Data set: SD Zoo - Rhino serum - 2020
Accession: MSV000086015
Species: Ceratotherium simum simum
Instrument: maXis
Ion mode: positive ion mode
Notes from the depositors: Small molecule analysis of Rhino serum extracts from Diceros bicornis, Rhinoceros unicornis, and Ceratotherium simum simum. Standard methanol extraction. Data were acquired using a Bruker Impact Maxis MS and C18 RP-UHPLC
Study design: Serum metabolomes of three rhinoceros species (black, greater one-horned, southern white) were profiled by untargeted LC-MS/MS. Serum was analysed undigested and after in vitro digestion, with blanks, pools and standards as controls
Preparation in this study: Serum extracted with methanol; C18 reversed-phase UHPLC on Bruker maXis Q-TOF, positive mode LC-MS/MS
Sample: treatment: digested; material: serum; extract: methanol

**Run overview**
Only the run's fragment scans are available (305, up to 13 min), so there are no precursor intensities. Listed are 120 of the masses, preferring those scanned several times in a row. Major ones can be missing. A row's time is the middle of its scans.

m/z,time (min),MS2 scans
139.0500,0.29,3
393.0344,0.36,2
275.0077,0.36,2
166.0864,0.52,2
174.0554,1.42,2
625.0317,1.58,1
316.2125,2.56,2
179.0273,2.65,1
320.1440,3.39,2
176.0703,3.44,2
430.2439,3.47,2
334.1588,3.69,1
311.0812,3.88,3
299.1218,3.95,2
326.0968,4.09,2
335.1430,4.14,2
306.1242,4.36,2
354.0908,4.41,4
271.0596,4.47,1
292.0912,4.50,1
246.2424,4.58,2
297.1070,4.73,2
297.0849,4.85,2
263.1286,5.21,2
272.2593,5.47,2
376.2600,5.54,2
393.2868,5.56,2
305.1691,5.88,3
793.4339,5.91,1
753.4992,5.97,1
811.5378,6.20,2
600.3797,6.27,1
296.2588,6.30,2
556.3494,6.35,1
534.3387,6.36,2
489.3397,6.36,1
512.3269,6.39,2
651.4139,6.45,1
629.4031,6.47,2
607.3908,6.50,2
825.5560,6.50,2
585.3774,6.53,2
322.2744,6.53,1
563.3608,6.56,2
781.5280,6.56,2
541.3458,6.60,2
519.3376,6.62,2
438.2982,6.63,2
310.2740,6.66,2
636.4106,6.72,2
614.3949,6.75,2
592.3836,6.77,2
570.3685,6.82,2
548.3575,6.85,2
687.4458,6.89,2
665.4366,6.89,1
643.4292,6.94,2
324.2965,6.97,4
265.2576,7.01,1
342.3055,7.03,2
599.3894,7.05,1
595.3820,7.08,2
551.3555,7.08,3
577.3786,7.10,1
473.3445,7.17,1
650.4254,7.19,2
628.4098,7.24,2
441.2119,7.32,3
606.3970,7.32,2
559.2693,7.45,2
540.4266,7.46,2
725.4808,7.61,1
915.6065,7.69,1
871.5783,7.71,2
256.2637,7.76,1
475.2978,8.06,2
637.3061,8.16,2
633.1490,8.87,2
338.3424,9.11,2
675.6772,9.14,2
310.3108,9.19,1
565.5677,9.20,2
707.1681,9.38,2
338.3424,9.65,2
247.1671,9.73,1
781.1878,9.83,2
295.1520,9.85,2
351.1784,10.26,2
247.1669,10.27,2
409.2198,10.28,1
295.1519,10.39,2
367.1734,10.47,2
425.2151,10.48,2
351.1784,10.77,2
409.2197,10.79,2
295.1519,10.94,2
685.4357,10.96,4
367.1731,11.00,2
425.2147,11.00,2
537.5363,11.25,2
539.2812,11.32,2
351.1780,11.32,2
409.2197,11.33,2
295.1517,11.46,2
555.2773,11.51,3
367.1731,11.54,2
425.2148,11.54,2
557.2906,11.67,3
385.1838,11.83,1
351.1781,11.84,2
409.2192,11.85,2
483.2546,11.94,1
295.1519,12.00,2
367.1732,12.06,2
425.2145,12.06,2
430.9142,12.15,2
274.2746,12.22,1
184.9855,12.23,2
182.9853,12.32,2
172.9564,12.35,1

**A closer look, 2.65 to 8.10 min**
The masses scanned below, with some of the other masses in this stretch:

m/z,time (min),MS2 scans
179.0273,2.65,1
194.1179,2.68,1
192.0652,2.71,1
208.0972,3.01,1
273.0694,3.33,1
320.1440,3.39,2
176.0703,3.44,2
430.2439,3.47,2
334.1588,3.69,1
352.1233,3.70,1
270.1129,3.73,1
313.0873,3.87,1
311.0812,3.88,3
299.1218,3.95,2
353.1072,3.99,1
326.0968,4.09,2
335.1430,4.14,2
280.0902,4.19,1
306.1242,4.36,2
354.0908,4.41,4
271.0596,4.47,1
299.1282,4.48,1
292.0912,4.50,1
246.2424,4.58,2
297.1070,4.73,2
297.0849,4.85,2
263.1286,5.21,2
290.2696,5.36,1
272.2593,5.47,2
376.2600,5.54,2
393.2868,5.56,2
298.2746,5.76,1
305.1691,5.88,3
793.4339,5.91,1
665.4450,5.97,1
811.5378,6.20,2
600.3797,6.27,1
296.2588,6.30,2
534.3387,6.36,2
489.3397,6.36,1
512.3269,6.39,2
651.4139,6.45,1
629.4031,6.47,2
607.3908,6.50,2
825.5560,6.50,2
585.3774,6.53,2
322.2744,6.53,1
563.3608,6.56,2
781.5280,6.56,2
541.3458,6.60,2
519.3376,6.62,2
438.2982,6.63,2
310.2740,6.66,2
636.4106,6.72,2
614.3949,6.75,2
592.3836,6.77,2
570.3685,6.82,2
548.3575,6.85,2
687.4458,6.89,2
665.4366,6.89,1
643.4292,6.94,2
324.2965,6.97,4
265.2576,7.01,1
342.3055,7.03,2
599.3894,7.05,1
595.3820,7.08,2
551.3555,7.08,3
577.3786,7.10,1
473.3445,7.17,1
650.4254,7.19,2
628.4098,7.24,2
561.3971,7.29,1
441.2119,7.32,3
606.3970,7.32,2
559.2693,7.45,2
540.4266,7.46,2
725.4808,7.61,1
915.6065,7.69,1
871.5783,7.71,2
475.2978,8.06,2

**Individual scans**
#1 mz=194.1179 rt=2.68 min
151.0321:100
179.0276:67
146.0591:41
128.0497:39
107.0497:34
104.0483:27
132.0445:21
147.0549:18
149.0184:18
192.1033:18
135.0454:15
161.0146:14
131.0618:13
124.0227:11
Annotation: Ion formula probably C11H16NO2+. Much of the strong signal is not assigned to this ion.

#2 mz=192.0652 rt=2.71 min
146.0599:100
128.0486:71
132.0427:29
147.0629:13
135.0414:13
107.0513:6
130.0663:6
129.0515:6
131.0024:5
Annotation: Tentatively (2-oxo-2,3-dihydro-1H-indol-3-yl)acetic acid, O=C(O)CC1C(O)=Nc2ccccc21 (C10H9NO3, [M+H]+). This scan alone may not settle the call.
Candidates for C10H9NO3 [M+H]+, with the chance of each: 0.57 (2-oxo-2,3-dihydro-1H-indol-3-yl)acetic acid, O=C(O)CC1C(O)=Nc2ccccc21 | 0.07 3-(2-hydroxyacetyl)-1,3-dihydroindol-2-one, O=C(CO)C1C(=O)Nc2ccccc21 | 0.36 none of these
Assigned peaks: 128.0486 = C9H6N+ (loss of CH2O2 + H2O) | 146.0599 = C9H8NO+ (loss of CH2O2)

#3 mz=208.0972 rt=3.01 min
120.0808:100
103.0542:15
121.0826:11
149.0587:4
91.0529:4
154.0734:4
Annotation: [M+H]+ of N-acetylphenylalanine (C11H13NO3); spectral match. CC(=O)NC(Cc1ccccc1)C(=O)O.
Assigned peaks: 103.0542 = C8H7+ | 120.0808 = C8H10N+ phenylalanine immonium | 149.0587 = C9H9O2+ from *C(Cc1ccccc1)C(=O)O

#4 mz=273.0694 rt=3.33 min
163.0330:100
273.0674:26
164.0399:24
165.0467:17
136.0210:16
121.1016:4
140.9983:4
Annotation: Ion formula probably C14H13N2O2S+.
Assigned peaks: 136.0210 = C7H6NS+ | 163.0330 = C8H7N2S+ | 164.0399 = C8H8N2S+• | 273.0674 = C14H13N2O2S+ precursor

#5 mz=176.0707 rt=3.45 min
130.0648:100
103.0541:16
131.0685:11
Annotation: [M+H]+ of C10H9NO2, probably Indole-3-acetic acid, O=C(O)Cc1c[nH]c2ccccc12. Likely class: Indoles and derivatives.
Candidates for C10H9NO2 [M+H]+, with the chance of each: 0.71 Indole-3-acetic acid, O=C(O)Cc1c[nH]c2ccccc12 | 0.29 none of these
Assigned peaks: 103.0541 = C8H7+ (loss of C2H3NO2) | 130.0648 = C9H8N+ indolylmethyl (quinolinium)

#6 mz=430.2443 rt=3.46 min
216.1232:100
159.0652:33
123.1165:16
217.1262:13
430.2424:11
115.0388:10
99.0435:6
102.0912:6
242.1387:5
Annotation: [M+H]+ of C21H35NO8, probably COC(=O)CCC(=O)OCCN1C(C)(C)CC(OC(=O)CCC(=O)OC)CC1(C)C. Likely class: Carboxylic acids and derivatives.
Candidates for C21H35NO8 [M+H]+, with the chance of each: 0.78 COC(=O)CCC(=O)OCCN1C(C)(C)CC(OC(=O)CCC(=O)OC)CC1(C)C | 0.22 none of these
Assigned peaks: 99.0435 = C5H7O2+ | 102.0912 = C5H12NO+ | 115.0388 = C5H7O3+ from *C(=O)CCC(=O)OC | 123.1165 = C9H15+ | 159.0652 = C7H11O4+ from *CCOC(=O)CCC(=O)OC | 216.1232 = C10H18NO4+ | 242.1387 = C12H20NO4+ | 430.2424 = C21H36NO8+ precursor

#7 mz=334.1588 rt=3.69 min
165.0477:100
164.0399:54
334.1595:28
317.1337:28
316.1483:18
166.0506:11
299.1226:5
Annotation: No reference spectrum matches. Ranked ion formulas (unconfirmed): C17H24N3O2S+ 0.96. If right, neutral C17H23N3O2S, [M+H]+. Assuming C17H24N3O2S+: assigned ions: 316.1483 C17H22N3OS+, 165.0477 C8H9N2S+. Mass differences fit H2O to 316.1483.

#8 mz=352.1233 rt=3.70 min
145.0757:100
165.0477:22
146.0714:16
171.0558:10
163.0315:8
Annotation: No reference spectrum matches. Ranked ion formulas (unconfirmed): C17H20ClFN3O2+ 0.22. By mass alone: 146.0714 C8H8N3+, 145.0757 C9H9N2+.

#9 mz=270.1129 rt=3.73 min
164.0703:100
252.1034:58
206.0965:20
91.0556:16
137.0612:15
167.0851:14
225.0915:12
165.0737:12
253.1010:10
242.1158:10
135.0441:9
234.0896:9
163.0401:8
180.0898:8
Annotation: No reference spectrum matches. No confident formula. Mass differences fit CH3NO to 225.0915, CH2O2 + H2O to 206.0965.

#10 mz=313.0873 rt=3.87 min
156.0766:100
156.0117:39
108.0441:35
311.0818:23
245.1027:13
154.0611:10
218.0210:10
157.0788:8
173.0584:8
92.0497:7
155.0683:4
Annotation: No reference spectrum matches. No confident formula. By mass alone: 156.0766 C6H10N3O2+, 154.0611 C6H8N3O2+, 108.0441 C6H6NO+, 92.0497 C6H6N+.

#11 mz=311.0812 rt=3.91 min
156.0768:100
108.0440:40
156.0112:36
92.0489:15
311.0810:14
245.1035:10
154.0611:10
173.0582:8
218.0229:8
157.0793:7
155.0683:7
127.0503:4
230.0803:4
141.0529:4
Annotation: [M+H]+ of C12H14N4O4S, probably Sulfadimethoxine, COc1cc(NS(=O)(=O)c2ccc(N)cc2)nc(OC)n1.
Candidates for C12H14N4O4S [M+H]+, with the chance of each: 0.79 Sulfadimethoxine, COc1cc(NS(=O)(=O)c2ccc(N)cc2)nc(OC)n1 | 0.09 sulphamoprine, COc1cc(OC)nc(NS(=O)(=O)c2ccc(N)cc2)n1 | 0.05 Sulfadoxine, COc1ncnc(NS(=O)(=O)c2ccc(N)cc2)c1OC | 0.07 none of these
Assigned peaks: 92.0489 = C6H6N+ from *c1ccc(N)cc1 | 108.0440 = C6H6NO+ | 127.0503 = C5H7N2O2+ | 154.0611 = C6H8N3O2+ from *Nc1cc(OC)nc(OC)n1 | 156.0112 = C6H6NO2S+ from *S(=O)(=O)c1ccc(N)cc1 | 156.0768 = C6H10N3O2+ from *Nc1cc(OC)nc(OC)n1 | 218.0229 = C6H8N3O4S+ from *S(=O)(=O)Nc1cc(OC)nc(OC)n1 | 245.1035 = C12H13N4O2+ (loss of H2O2S) | 311.0810 = C12H15N4O4S+ precursor

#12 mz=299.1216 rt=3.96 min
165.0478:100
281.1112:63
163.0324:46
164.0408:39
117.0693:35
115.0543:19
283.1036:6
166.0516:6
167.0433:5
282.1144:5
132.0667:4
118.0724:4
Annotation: Tentatively Cc1ccc2nc(SCC(C)(O)c3ccccc3)[nH]c2c1 (C17H18N2OS, [M+H]+).
Candidates for C17H18N2OS [M+H]+, with the chance of each: 0.64 Cc1ccc2nc(SCC(C)(O)c3ccccc3)[nH]c2c1 | 0.36 none of these
Assigned peaks: 115.0543 = C9H7+ | 117.0693 = C9H9+ | 163.0324 = C8H7N2S+ | 164.0408 = C8H8N2S+• | 165.0478 = C8H9N2S+ | 281.1112 = C17H17N2S+ (loss of H2O)

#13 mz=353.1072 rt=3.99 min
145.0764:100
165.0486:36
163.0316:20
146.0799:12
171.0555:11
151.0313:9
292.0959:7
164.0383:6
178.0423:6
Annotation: Ion formula probably C18H17N4O2S+.
Assigned peaks: 145.0764 = C9H9N2+ | 151.0313 = C7H7N2S+ | 163.0316 = C8H7N2S+ | 165.0486 = C8H9N2S+ | 171.0555 = C10H7N2O+ | 178.0423 = C8H8N3S+

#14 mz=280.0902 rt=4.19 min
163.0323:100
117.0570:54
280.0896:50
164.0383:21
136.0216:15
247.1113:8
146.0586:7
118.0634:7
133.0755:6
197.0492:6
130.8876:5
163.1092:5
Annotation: C16H14N3S+; most likely C16H13N3S as [M+H]+. No structure assigned.
Assigned peaks: 117.0570 = C8H7N+• | 133.0755 = C8H9N2+ | 136.0216 = C7H6NS+ | 163.0323 = C8H7N2S+ | 280.0896 = C16H14N3S+ precursor

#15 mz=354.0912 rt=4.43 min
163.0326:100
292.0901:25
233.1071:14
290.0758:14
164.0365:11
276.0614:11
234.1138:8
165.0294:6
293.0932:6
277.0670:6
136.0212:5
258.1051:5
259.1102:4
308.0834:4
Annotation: Ion formula probably C18H16N3O3S+.
Assigned peaks: 136.0212 = C7H6NS+ | 163.0326 = C8H7N2S+ | 165.0294 = C7H5N2O3+ | 233.1071 = C16H13N2+ | 292.0901 = C17H14N3S+ (loss of CH2O3)

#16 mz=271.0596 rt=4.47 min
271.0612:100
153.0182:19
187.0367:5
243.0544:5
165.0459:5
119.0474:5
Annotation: Ion formula probably C15H11O5+.

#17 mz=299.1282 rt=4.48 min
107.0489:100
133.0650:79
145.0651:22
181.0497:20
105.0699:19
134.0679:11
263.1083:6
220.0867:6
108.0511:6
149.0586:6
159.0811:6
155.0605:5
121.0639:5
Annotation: [M+H]+ of C18H18O4, probably Enterolactone, O=C1OCC(Cc2cccc(O)c2)C1Cc1cccc(O)c1.
Candidates for C18H18O4 [M+H]+, with the chance of each: 0.87 Enterolactone, O=C1OCC(Cc2cccc(O)c2)C1Cc1cccc(O)c1 | 0.13 none of these
Assigned peaks: 105.0699 = C8H9+ | 107.0489 = C7H7O+ from *Cc1cccc(O)c1 | 121.0639 = C8H9O+ | 133.0650 = C9H9O+ | 145.0651 = C10H9O+ | 149.0586 = C9H9O2+ | 159.0811 = C11H11O+ | 181.0497 = C9H9O4+

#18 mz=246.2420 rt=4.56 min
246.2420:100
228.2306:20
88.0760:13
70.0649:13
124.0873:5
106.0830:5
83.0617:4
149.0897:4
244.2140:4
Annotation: Ion formula probably C14H32NO2+. This scan alone may not settle the call.

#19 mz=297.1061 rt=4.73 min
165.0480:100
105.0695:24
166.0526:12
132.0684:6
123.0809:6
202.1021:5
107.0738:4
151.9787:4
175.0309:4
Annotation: Ion formula probably C17H17N2OS+.
Assigned peaks: 105.0695 = C8H9+ | 123.0809 = C8H11O+ | 165.0480 = C8H9N2S+

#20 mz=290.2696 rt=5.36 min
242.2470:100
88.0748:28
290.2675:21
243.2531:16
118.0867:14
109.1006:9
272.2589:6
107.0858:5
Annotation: Ion formula probably C16H36NO3+.
Candidates for C16H36NO3 [M]+, with the chance of each: 0.43 dodecyl-hydroxy-bis(2-hydroxyethyl)azanium, CCCCCCCCCCCC[N+](O)(CCO)CCO | 0.57 none of these
Assigned peaks: 88.0748 = C4H10NO+ | 107.0858 = C8H11+ | 109.1006 = C8H13+ | 118.0867 = C5H12NO2+ | 242.2470 = C15H32NO+ (loss of CH4O2) | 272.2589 = C16H34NO2+ (loss of H2O) | 290.2675 = C16H36NO3+ precursor

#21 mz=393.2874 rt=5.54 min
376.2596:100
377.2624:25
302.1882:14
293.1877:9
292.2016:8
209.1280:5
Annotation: Tentatively CC(C)(C)C(=O)Nc1cc(NC(=O)C(C)(C)C)cc(NC(=O)C(C)(C)C)c1 (C21H33N3O3, [M+NH4]+). Likely class: Benzene and substituted derivatives.
Candidates for C21H33N3O3 [M+NH4]+, with the chance of each: 0.67 CC(C)(C)C(=O)Nc1cc(NC(=O)C(C)(C)C)cc(NC(=O)C(C)(C)C)c1 | 0.05 N-[3,5-bis(2-methylbutanoylamino)phenyl]-2-methylbutanamide, CCC(C)C(=O)Nc1cc(NC(=O)C(C)CC)cc(NC(=O)C(C)CC)c1 | 0.28 none of these
Assigned peaks: 209.1280 = C11H17N2O2+ | 292.2016 = C16H26N3O2+ | 302.1882 = C19H26O3+• | 376.2596 = C21H34N3O3+ (loss of NH3)

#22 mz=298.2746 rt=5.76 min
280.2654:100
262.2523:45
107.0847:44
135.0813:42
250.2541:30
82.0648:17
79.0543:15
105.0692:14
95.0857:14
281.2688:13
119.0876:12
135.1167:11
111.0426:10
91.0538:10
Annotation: The ion is C18H36NO2+. This scan alone may not settle the call.

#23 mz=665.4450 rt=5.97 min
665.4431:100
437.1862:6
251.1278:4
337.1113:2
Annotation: [M+H]+ of C39H57FN4O4; a weak lead is Paliperidone palmitate, CCCCCCCCCCCCCCCC(=O)OC1CCCn2c1nc(C)c(CCN1CCC(c3noc4cc(F)ccc34)CC1)c2=O or something close to it.
Assigned peaks: 337.1113 = C20H16FNO3+• | 437.1862 = C25H26FN2O4+ | 665.4431 = C39H58FN4O4+ precursor

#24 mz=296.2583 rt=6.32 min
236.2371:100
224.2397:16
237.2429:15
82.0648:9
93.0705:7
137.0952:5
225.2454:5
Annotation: Likely the lipid Cer 18:1;O2 (C18H35NO3, [M+H-H2O]+).
Assigned peaks: 82.0648 = C5H8N+ | 93.0705 = C7H9+ | 137.0952 = C9H13O+ | 236.2371 = C16H30N+ (loss of C2H4O2)

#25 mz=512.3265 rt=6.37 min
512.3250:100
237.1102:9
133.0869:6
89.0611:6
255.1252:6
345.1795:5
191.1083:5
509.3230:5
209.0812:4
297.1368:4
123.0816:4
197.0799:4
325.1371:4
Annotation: Ion formula probably C29H48NNaO3P+. This scan alone may not settle the call.

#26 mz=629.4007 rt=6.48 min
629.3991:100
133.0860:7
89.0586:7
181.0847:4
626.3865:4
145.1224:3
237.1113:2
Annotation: Ion formula probably C35H58NaO8+. This scan alone may not settle the call.

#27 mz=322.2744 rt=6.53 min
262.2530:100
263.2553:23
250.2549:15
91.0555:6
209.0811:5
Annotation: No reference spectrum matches. Ranked ion formulas (unconfirmed): C20H36NO2+ 0.50. Mass differences fit C2H4O2 to 262.2530.

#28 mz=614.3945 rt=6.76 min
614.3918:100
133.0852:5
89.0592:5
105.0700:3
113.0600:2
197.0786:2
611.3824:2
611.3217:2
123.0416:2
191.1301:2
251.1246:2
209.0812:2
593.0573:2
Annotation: Ion formula probably C38H52N3O4+. This scan alone may not settle the call.
Assigned peaks: 105.0700 = C8H9+ | 113.0600 = C6H9O2+ | 123.0416 = C5H5N3O+• | 191.1301 = C12H17NO+• | 197.0786 = C8H11N3O3+• | 209.0812 = C11H13O4+ | 614.3918 = C38H52N3O4+ precursor

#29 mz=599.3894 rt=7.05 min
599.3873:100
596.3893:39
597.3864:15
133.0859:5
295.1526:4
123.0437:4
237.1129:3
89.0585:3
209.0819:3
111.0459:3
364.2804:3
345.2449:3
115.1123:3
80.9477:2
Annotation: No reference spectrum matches. No confident formula. By mass alone: 133.0859 C6H13O3+, 123.0437 C7H7O2+.

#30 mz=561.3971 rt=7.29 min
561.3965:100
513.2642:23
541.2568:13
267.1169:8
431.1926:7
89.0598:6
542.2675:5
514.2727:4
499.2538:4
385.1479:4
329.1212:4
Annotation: Ion formula probably C28H58NaO9+. This scan alone may not settle the call.

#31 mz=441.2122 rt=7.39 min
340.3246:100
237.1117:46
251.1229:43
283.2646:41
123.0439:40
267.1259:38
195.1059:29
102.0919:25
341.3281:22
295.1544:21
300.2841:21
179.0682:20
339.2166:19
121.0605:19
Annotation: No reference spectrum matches. No confident formula. Mass differences fit C6H10O4 to 295.1544. By mass alone: 123.0439 C7H7O2+.

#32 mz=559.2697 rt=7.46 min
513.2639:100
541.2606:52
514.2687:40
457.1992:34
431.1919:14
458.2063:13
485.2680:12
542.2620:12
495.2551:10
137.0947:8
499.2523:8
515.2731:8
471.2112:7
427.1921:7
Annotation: Level 4: C25H32F2N10O3 | [M+H]+.
Assigned peaks: 431.1919 = C22H23N8O2+ | 457.1992 = C23H22FN10+ | 458.2063 = C20H25FN9O3+ | 485.2680 = C23H31F2N10+ (loss of C2H2O3) | 513.2639 = C24H31F2N10O+ (loss of CH2O2) | 541.2606 = C25H31F2N10O2+ (loss of H2O)

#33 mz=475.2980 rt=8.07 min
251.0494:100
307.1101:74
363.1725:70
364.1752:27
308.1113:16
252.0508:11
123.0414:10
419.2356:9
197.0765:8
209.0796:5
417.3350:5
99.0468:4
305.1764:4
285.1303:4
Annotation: C28H44O4P+; most likely C28H43O4P as [M+H]+. No structure assigned.

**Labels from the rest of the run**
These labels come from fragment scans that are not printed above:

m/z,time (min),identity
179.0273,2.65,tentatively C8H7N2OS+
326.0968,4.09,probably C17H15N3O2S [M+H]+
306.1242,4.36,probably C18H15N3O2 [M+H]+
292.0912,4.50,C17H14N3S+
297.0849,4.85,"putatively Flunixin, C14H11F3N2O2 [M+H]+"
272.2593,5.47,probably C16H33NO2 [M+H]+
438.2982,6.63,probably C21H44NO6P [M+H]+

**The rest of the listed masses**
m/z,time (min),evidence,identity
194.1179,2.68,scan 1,tentatively C11H16NO2+ (the spectrum may be mixed)
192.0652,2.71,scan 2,"tentatively (2-oxo-2,3-dihydro-1H-indol-3-yl)acetic acid, C10H9NO3 [M+H]+"
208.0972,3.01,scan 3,"putatively N-acetylphenylalanine, C11H13NO3 [M+H]+"
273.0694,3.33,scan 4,tentatively C14H13N2O2S+
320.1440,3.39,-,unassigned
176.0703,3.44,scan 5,"likely Indole-3-acetic acid, C10H9NO2 [M+H]+"
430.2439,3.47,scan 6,"likely COC(=O)CCC(=O)OCCN1C(C)(C)CC(OC(=O)CCC(=O)OC)CC1(C)C, C21H35NO8 [M+H]+, usually a lab contaminant"
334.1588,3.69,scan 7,unassigned
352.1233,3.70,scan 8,unassigned
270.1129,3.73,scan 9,unassigned
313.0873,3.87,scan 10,unassigned
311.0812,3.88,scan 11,"likely Sulfadimethoxine, C12H14N4O4S [M+H]+, often an added standard"
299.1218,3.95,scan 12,"tentatively Cc1ccc2nc(SCC(C)(O)c3ccccc3)[nH]c2c1, C17H18N2OS [M+H]+"
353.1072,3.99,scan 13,tentatively C18H17N4O2S+
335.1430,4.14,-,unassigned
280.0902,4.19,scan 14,probably C16H13N3S [M+H]+
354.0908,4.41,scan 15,tentatively C18H16N3O3S+
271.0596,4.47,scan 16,tentatively C15H11O5+
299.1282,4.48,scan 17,"likely Enterolactone, C18H18O4 [M+H]+"
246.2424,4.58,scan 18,tentatively C14H32NO2+
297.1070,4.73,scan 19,tentatively C17H17N2OS+
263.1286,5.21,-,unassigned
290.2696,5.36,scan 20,tentatively C16H36NO3+
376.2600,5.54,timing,"probably [M+H]+ of the molecule that gives 393.2868 (C21H33N3O3), usually a lab contaminant"
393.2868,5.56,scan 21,"tentatively CC(C)(C)C(=O)Nc1cc(NC(=O)C(C)(C)C)cc(NC(=O)C(C)(C)C)c1, C21H33N3O3 [M+NH4]+, usually a lab contaminant"
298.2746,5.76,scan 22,probably C18H36NO2+
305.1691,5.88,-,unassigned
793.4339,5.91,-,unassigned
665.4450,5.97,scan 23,"tentatively Paliperidone palmitate or an isomer, C39H57FN4O4 [M+H]+"
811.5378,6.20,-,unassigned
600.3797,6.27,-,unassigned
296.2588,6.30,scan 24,"likely Cer 18:1;O2, C18H35NO3 [M+H-H2O]+"
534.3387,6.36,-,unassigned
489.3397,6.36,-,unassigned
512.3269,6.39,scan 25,tentatively C29H48NNaO3P+
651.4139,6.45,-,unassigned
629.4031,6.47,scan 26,tentatively C35H58NaO8+
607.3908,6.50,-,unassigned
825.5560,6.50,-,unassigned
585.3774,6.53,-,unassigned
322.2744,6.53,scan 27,unassigned
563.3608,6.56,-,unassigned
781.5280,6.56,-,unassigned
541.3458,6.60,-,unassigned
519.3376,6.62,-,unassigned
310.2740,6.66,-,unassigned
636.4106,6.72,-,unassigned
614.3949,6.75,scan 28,tentatively C38H52N3O4+
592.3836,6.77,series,"likely an ethoxylated polymer, one of a series with steps of C2H4O"
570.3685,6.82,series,"likely an ethoxylated polymer, one of a series with steps of C2H4O"
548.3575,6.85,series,"likely an ethoxylated polymer, one of a series with steps of C2H4O"
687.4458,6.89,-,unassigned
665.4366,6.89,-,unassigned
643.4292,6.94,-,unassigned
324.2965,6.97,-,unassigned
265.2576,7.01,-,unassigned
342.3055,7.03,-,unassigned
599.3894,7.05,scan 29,unassigned
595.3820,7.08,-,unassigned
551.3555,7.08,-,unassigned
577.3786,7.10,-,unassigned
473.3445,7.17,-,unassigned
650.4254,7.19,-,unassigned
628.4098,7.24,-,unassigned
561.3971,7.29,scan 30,tentatively C28H58NaO9+
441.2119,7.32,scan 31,unassigned
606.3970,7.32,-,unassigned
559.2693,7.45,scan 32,probably C25H32F2N10O3 [M+H]+
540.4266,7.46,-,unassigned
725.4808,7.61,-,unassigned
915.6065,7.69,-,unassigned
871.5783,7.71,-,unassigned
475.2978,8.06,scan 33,probably C28H43O4P [M+H]+

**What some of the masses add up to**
- At 5.56 min, 2 masses probably come from one molecule, tentatively CC(C)(C)C(=O)Nc1cc(NC(=O)C(C)(C)C)cc(NC(=O)C(C)(C)C)c1 (C21H33N3O3), usually a lab contaminant: 393.2868 [M+NH4]+ and 376.2600 [M+H]+.